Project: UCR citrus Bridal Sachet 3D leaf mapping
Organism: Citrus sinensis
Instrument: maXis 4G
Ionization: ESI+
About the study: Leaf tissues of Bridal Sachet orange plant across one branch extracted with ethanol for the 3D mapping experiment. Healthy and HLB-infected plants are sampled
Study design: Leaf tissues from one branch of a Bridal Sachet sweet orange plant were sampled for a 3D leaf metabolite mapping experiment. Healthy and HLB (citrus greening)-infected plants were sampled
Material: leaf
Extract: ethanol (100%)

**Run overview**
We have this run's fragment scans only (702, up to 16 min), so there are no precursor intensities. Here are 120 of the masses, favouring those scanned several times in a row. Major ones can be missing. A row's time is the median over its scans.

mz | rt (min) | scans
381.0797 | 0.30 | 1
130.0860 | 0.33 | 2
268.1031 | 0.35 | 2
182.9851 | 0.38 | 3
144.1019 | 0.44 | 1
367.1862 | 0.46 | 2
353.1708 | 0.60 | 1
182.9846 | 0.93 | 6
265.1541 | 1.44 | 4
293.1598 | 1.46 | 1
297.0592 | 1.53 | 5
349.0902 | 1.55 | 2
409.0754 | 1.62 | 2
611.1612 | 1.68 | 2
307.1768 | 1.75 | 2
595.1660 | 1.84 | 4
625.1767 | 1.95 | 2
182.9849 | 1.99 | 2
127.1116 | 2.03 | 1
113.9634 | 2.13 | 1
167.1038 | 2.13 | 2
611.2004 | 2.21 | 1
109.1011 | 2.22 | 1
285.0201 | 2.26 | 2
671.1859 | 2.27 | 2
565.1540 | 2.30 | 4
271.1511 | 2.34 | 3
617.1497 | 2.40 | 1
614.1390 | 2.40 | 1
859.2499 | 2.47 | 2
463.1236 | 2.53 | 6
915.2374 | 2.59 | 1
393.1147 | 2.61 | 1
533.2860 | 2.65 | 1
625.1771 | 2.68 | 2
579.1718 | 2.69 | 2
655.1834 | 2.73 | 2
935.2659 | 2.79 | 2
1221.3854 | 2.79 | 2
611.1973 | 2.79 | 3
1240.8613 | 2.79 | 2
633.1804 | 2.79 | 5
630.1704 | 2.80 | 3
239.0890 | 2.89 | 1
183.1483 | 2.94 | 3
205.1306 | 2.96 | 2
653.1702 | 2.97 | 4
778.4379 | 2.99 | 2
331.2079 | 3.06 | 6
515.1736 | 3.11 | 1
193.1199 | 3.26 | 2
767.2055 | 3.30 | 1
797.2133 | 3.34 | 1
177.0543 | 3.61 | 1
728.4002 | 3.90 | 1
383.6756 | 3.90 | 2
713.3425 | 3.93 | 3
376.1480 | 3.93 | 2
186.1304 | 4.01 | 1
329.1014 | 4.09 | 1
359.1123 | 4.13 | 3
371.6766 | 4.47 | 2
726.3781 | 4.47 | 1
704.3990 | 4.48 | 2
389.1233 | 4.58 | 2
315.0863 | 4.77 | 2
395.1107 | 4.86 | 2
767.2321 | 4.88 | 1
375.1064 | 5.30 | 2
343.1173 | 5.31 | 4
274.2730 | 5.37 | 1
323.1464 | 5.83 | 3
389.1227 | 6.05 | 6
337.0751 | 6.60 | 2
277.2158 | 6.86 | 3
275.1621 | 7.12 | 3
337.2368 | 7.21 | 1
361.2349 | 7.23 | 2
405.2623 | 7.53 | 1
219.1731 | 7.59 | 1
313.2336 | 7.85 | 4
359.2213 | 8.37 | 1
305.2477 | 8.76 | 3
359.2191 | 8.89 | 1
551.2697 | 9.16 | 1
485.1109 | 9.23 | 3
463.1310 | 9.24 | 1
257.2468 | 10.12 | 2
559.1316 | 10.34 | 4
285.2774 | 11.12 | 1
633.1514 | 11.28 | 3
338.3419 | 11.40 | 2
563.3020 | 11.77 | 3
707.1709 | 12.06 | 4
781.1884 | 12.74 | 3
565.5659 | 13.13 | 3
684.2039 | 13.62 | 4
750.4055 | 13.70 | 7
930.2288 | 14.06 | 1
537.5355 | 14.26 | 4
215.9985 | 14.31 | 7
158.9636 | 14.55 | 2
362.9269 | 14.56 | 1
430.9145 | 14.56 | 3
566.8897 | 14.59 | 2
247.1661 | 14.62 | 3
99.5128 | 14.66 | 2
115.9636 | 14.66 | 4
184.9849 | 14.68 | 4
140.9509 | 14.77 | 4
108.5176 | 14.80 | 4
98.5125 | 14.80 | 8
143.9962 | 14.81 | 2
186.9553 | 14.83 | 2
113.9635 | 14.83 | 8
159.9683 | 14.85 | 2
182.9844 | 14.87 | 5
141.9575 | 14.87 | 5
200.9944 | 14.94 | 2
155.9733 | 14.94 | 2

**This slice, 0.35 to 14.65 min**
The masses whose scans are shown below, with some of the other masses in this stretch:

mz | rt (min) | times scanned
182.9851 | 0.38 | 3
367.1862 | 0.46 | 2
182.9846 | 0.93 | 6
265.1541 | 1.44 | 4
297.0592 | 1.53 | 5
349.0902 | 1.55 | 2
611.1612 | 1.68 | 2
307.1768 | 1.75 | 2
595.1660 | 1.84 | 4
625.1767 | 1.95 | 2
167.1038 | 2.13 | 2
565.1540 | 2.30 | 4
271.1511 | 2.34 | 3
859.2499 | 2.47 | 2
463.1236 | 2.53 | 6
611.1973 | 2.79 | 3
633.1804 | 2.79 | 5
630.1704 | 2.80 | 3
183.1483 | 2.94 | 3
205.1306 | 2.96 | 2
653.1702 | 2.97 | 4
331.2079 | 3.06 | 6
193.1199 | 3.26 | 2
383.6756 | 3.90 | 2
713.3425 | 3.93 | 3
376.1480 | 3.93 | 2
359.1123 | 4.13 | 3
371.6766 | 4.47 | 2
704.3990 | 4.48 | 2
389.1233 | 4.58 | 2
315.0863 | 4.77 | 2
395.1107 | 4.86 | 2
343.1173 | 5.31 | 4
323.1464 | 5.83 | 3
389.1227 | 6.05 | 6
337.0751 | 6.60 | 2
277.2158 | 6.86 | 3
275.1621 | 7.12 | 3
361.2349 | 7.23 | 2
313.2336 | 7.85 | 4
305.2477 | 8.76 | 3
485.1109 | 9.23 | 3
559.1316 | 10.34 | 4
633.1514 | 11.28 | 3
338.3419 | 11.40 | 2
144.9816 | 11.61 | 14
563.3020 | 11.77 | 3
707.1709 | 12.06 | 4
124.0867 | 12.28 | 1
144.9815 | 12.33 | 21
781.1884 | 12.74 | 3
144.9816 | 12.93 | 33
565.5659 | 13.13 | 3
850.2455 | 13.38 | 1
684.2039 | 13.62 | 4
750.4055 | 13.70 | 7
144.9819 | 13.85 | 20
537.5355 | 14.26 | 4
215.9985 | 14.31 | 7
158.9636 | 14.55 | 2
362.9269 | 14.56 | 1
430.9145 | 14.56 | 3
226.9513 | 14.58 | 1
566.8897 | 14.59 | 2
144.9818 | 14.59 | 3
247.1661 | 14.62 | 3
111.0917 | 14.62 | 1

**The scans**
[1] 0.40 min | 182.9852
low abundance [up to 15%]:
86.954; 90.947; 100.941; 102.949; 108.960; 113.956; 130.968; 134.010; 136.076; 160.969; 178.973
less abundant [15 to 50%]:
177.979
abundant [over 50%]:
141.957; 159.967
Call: Reads as inorganic or metal-containing ion.

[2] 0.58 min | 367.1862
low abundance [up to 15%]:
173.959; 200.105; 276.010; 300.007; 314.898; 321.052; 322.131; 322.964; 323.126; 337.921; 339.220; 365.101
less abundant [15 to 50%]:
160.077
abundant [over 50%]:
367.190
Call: Formula candidates: C19H31N2OS2+, score 0.09.

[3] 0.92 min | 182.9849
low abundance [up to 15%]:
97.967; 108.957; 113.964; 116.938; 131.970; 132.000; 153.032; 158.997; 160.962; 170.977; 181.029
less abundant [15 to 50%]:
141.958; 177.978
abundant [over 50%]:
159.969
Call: Reads as inorganic or metal-containing ion.

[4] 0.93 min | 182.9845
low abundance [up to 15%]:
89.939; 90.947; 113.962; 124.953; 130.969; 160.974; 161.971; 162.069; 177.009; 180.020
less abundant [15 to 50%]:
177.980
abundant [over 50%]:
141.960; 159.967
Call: Reads as inorganic or metal-containing ion.

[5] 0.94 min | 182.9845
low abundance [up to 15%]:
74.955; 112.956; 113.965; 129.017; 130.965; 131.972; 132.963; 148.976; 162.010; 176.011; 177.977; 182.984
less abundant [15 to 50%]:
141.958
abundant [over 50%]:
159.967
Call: Reads as inorganic or metal-containing ion.

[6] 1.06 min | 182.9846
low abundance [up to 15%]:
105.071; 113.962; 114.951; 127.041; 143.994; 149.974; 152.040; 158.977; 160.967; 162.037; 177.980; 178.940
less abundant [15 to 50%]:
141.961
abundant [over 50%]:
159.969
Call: Reads as inorganic or metal-containing ion.

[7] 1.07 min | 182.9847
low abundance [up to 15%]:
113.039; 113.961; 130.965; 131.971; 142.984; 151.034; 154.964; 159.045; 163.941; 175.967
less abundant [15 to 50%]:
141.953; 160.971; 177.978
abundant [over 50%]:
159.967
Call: Reads as inorganic or metal-containing ion. This scan alone may not settle the call.

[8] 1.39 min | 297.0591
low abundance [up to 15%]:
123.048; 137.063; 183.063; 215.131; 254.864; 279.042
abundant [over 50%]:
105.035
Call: Best ion formula, uncertain: C13H13O8+. This scan alone may not settle the call.

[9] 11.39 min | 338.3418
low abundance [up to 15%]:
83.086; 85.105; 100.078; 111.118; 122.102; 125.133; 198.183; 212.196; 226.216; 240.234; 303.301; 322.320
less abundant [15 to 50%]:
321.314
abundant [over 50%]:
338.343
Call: Likely the lipid FA 22:1 amide (C22H43NO, [M+H]+).
Annotated peaks:
- 83.086 = C6H11+
- 125.133 = C9H17+
- 198.183 = C12H24NO+
- 226.216 = C14H28NO+
- 303.301 = C22H39+
- 321.314 = C22H41O+
- 338.343 = precursor

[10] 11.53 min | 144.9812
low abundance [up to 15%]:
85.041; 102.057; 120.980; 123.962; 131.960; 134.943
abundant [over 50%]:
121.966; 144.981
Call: Reads as inorganic or metal-containing ion.

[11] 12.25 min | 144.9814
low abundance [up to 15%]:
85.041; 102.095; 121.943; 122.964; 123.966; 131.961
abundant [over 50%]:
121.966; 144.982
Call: Reads as inorganic or metal-containing ion.

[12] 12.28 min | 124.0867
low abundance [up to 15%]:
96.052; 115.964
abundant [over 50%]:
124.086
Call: Best ion formula, uncertain: C6H10N3+. This scan alone may not settle the call.

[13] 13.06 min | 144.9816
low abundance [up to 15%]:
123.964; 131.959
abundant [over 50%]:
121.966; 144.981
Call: Reads as inorganic or metal-containing ion.

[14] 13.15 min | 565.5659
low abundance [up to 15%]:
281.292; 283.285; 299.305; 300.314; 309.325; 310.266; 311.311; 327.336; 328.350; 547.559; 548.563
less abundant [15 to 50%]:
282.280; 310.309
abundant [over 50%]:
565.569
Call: Likely N-[2-(hexadecanoylamino)ethyl]octadecanamide, CCCCCCCCCCCCCCCCCC(=O)NCCNC(=O)CCCCCCCCCCCCCCC or a close isomer (C36H72N2O2, [M+H]+). Likely class: Fatty Acyls.
Annotated peaks:
- 281.292 = C18H37N2+
- 282.280 = C18H36NO+
- 299.305 = C18H39N2O+
- 309.325 = C20H41N2+
- 310.309 = C20H40NO+
- 327.336 = C20H43N2O+
- 547.559 = C36H71N2O+
- 565.569 = precursor

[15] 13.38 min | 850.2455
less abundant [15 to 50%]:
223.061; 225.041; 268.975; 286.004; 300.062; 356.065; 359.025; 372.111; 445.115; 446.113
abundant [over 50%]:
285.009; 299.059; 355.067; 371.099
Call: Reads as siloxane background ion. This scan alone may not settle the call.

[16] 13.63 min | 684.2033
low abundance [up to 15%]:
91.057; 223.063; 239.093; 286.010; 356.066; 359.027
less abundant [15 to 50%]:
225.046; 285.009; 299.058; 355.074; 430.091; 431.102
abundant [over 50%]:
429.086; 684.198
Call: Reads as siloxane background ion. This scan alone may not settle the call.

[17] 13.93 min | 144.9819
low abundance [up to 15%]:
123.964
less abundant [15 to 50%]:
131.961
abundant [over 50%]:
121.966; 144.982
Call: Reads as inorganic or metal-containing ion.

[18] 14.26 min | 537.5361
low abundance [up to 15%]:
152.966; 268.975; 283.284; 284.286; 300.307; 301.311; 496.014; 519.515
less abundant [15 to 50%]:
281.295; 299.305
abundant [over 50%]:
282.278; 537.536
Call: Tentatively N-[2-(hexadecanoylamino)ethyl]hexadecanamide, CCCCCCCCCCCCCCCC(=O)NCCNC(=O)CCCCCCCCCCCCCCC or a related isomer (C34H68N2O2, [M+H]+). Likely class: Fatty Acyls.
Annotated peaks:
- 281.295 = C18H37N2+
- 282.278 = C18H36NO+
- 299.305 = C18H39N2O+
- 537.536 = precursor

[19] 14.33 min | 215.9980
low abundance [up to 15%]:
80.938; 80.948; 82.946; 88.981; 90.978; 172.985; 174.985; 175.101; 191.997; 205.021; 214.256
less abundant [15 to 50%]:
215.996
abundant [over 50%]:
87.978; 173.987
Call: Reads as inorganic or metal-containing ion. This scan alone may not settle the call.

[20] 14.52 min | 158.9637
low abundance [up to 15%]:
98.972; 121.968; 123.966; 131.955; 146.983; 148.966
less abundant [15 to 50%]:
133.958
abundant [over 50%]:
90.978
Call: Reads as salt cluster ion. This scan alone may not settle the call.

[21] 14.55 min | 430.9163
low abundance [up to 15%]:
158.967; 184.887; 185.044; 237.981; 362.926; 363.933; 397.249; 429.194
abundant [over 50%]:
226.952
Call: Reads as salt cluster ion.

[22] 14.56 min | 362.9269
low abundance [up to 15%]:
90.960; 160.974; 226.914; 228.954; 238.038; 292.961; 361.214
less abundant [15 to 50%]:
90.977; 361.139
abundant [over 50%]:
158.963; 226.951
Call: Reads as salt cluster ion.

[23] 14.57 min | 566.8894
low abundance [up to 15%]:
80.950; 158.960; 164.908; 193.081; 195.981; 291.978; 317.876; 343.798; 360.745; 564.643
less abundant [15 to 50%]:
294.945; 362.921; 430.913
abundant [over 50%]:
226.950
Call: Reads as salt cluster ion.

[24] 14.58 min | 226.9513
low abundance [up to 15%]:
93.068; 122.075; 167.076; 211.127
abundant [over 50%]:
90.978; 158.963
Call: Reads as salt cluster ion.

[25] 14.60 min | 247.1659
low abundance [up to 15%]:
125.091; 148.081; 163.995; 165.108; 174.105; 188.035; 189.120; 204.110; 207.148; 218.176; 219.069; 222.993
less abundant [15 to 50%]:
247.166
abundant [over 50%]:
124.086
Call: Composition C12H19N6+; not identified further. This scan alone may not settle the call.
Annotated peaks:
- 124.086 = C6H10N3+
- 247.166 = precursor

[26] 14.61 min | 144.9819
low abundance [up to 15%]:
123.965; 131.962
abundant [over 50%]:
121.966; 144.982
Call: Reads as inorganic or metal-containing ion.

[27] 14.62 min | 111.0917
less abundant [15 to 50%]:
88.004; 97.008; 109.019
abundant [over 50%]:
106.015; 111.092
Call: Best ion formula, uncertain: C6H11N2+.

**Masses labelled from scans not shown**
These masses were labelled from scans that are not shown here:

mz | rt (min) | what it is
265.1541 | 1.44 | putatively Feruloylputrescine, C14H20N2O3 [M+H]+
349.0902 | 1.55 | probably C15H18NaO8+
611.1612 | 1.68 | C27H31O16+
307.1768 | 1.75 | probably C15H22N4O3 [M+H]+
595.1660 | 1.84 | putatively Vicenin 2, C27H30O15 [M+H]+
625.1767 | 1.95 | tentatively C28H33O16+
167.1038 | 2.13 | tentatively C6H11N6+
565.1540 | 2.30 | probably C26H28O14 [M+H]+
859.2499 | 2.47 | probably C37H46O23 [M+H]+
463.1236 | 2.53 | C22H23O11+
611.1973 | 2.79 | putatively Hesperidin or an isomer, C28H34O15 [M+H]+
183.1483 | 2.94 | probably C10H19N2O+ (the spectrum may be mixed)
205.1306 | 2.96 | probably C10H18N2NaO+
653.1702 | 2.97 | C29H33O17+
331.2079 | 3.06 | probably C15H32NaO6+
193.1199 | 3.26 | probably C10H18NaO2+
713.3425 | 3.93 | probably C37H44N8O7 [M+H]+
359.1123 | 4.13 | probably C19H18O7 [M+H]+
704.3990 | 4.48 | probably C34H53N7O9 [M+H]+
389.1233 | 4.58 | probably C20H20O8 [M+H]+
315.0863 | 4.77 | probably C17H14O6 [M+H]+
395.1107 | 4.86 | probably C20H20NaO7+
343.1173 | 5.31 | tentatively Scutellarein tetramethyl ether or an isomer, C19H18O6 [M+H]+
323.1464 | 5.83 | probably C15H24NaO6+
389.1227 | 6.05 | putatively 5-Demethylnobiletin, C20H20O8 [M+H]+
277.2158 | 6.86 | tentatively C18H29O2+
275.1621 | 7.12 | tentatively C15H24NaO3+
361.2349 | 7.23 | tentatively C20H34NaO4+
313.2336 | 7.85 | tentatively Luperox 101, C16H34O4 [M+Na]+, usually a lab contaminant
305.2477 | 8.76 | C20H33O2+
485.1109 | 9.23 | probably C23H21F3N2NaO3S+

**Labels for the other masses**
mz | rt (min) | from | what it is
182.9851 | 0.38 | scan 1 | probably an inorganic or metal-containing ion
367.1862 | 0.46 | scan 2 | unassigned
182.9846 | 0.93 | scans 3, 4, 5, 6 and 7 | probably an inorganic or metal-containing ion
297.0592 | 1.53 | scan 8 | tentatively C13H13O8+
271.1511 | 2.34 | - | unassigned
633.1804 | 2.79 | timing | probably [M+Na]+ of the molecule that gives 611.1973 (putatively Hesperidin or an isomer)
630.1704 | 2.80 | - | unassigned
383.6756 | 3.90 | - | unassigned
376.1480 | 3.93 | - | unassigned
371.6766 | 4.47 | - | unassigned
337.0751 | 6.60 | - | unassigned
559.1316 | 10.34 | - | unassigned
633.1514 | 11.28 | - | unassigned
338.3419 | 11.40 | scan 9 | likely FA 22:1 amide, C22H43NO [M+H]+, usually a lab contaminant
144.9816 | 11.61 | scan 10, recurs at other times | probably an inorganic or metal-containing ion (perhaps background, or a peak's tail)
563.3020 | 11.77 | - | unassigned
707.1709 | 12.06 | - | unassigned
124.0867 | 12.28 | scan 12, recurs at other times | tentatively C6H10N3+ (perhaps background, or a peak's tail)
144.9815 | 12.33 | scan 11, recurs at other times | probably an inorganic or metal-containing ion (perhaps background, or a peak's tail)
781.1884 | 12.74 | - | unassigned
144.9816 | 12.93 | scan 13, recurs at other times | probably an inorganic or metal-containing ion (perhaps background, or a peak's tail)
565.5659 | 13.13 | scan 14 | likely N-[2-(hexadecanoylamino)ethyl]octadecanamide or an isomer, C36H72N2O2 [M+H]+, usually a lab contaminant
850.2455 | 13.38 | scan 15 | probably a siloxane background ion
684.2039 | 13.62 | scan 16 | probably a siloxane background ion
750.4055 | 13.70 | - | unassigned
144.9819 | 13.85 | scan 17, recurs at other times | probably an inorganic or metal-containing ion (perhaps background, or a peak's tail)
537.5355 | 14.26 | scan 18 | tentatively N-[2-(hexadecanoylamino)ethyl]hexadecanamide or an isomer, C34H68N2O2 [M+H]+, usually a lab contaminant
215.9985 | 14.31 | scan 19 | probably an inorganic or metal-containing ion
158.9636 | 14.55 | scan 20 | probably a salt cluster ion
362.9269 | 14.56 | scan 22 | probably a salt cluster ion
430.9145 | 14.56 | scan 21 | probably a salt cluster ion
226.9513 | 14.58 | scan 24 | probably a salt cluster ion
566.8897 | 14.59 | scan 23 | probably a salt cluster ion
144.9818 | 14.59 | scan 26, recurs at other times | probably an inorganic or metal-containing ion (perhaps background, or a peak's tail)
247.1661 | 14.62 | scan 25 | probably C12H19N6+
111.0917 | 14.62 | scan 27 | tentatively C6H11N2+

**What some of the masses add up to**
- At 2.79 min, 2 masses probably come from one molecule, putatively Hesperidin or an isomer (C28H34O15): 611.1973 [M+H]+ and 633.1804 [M+Na]+.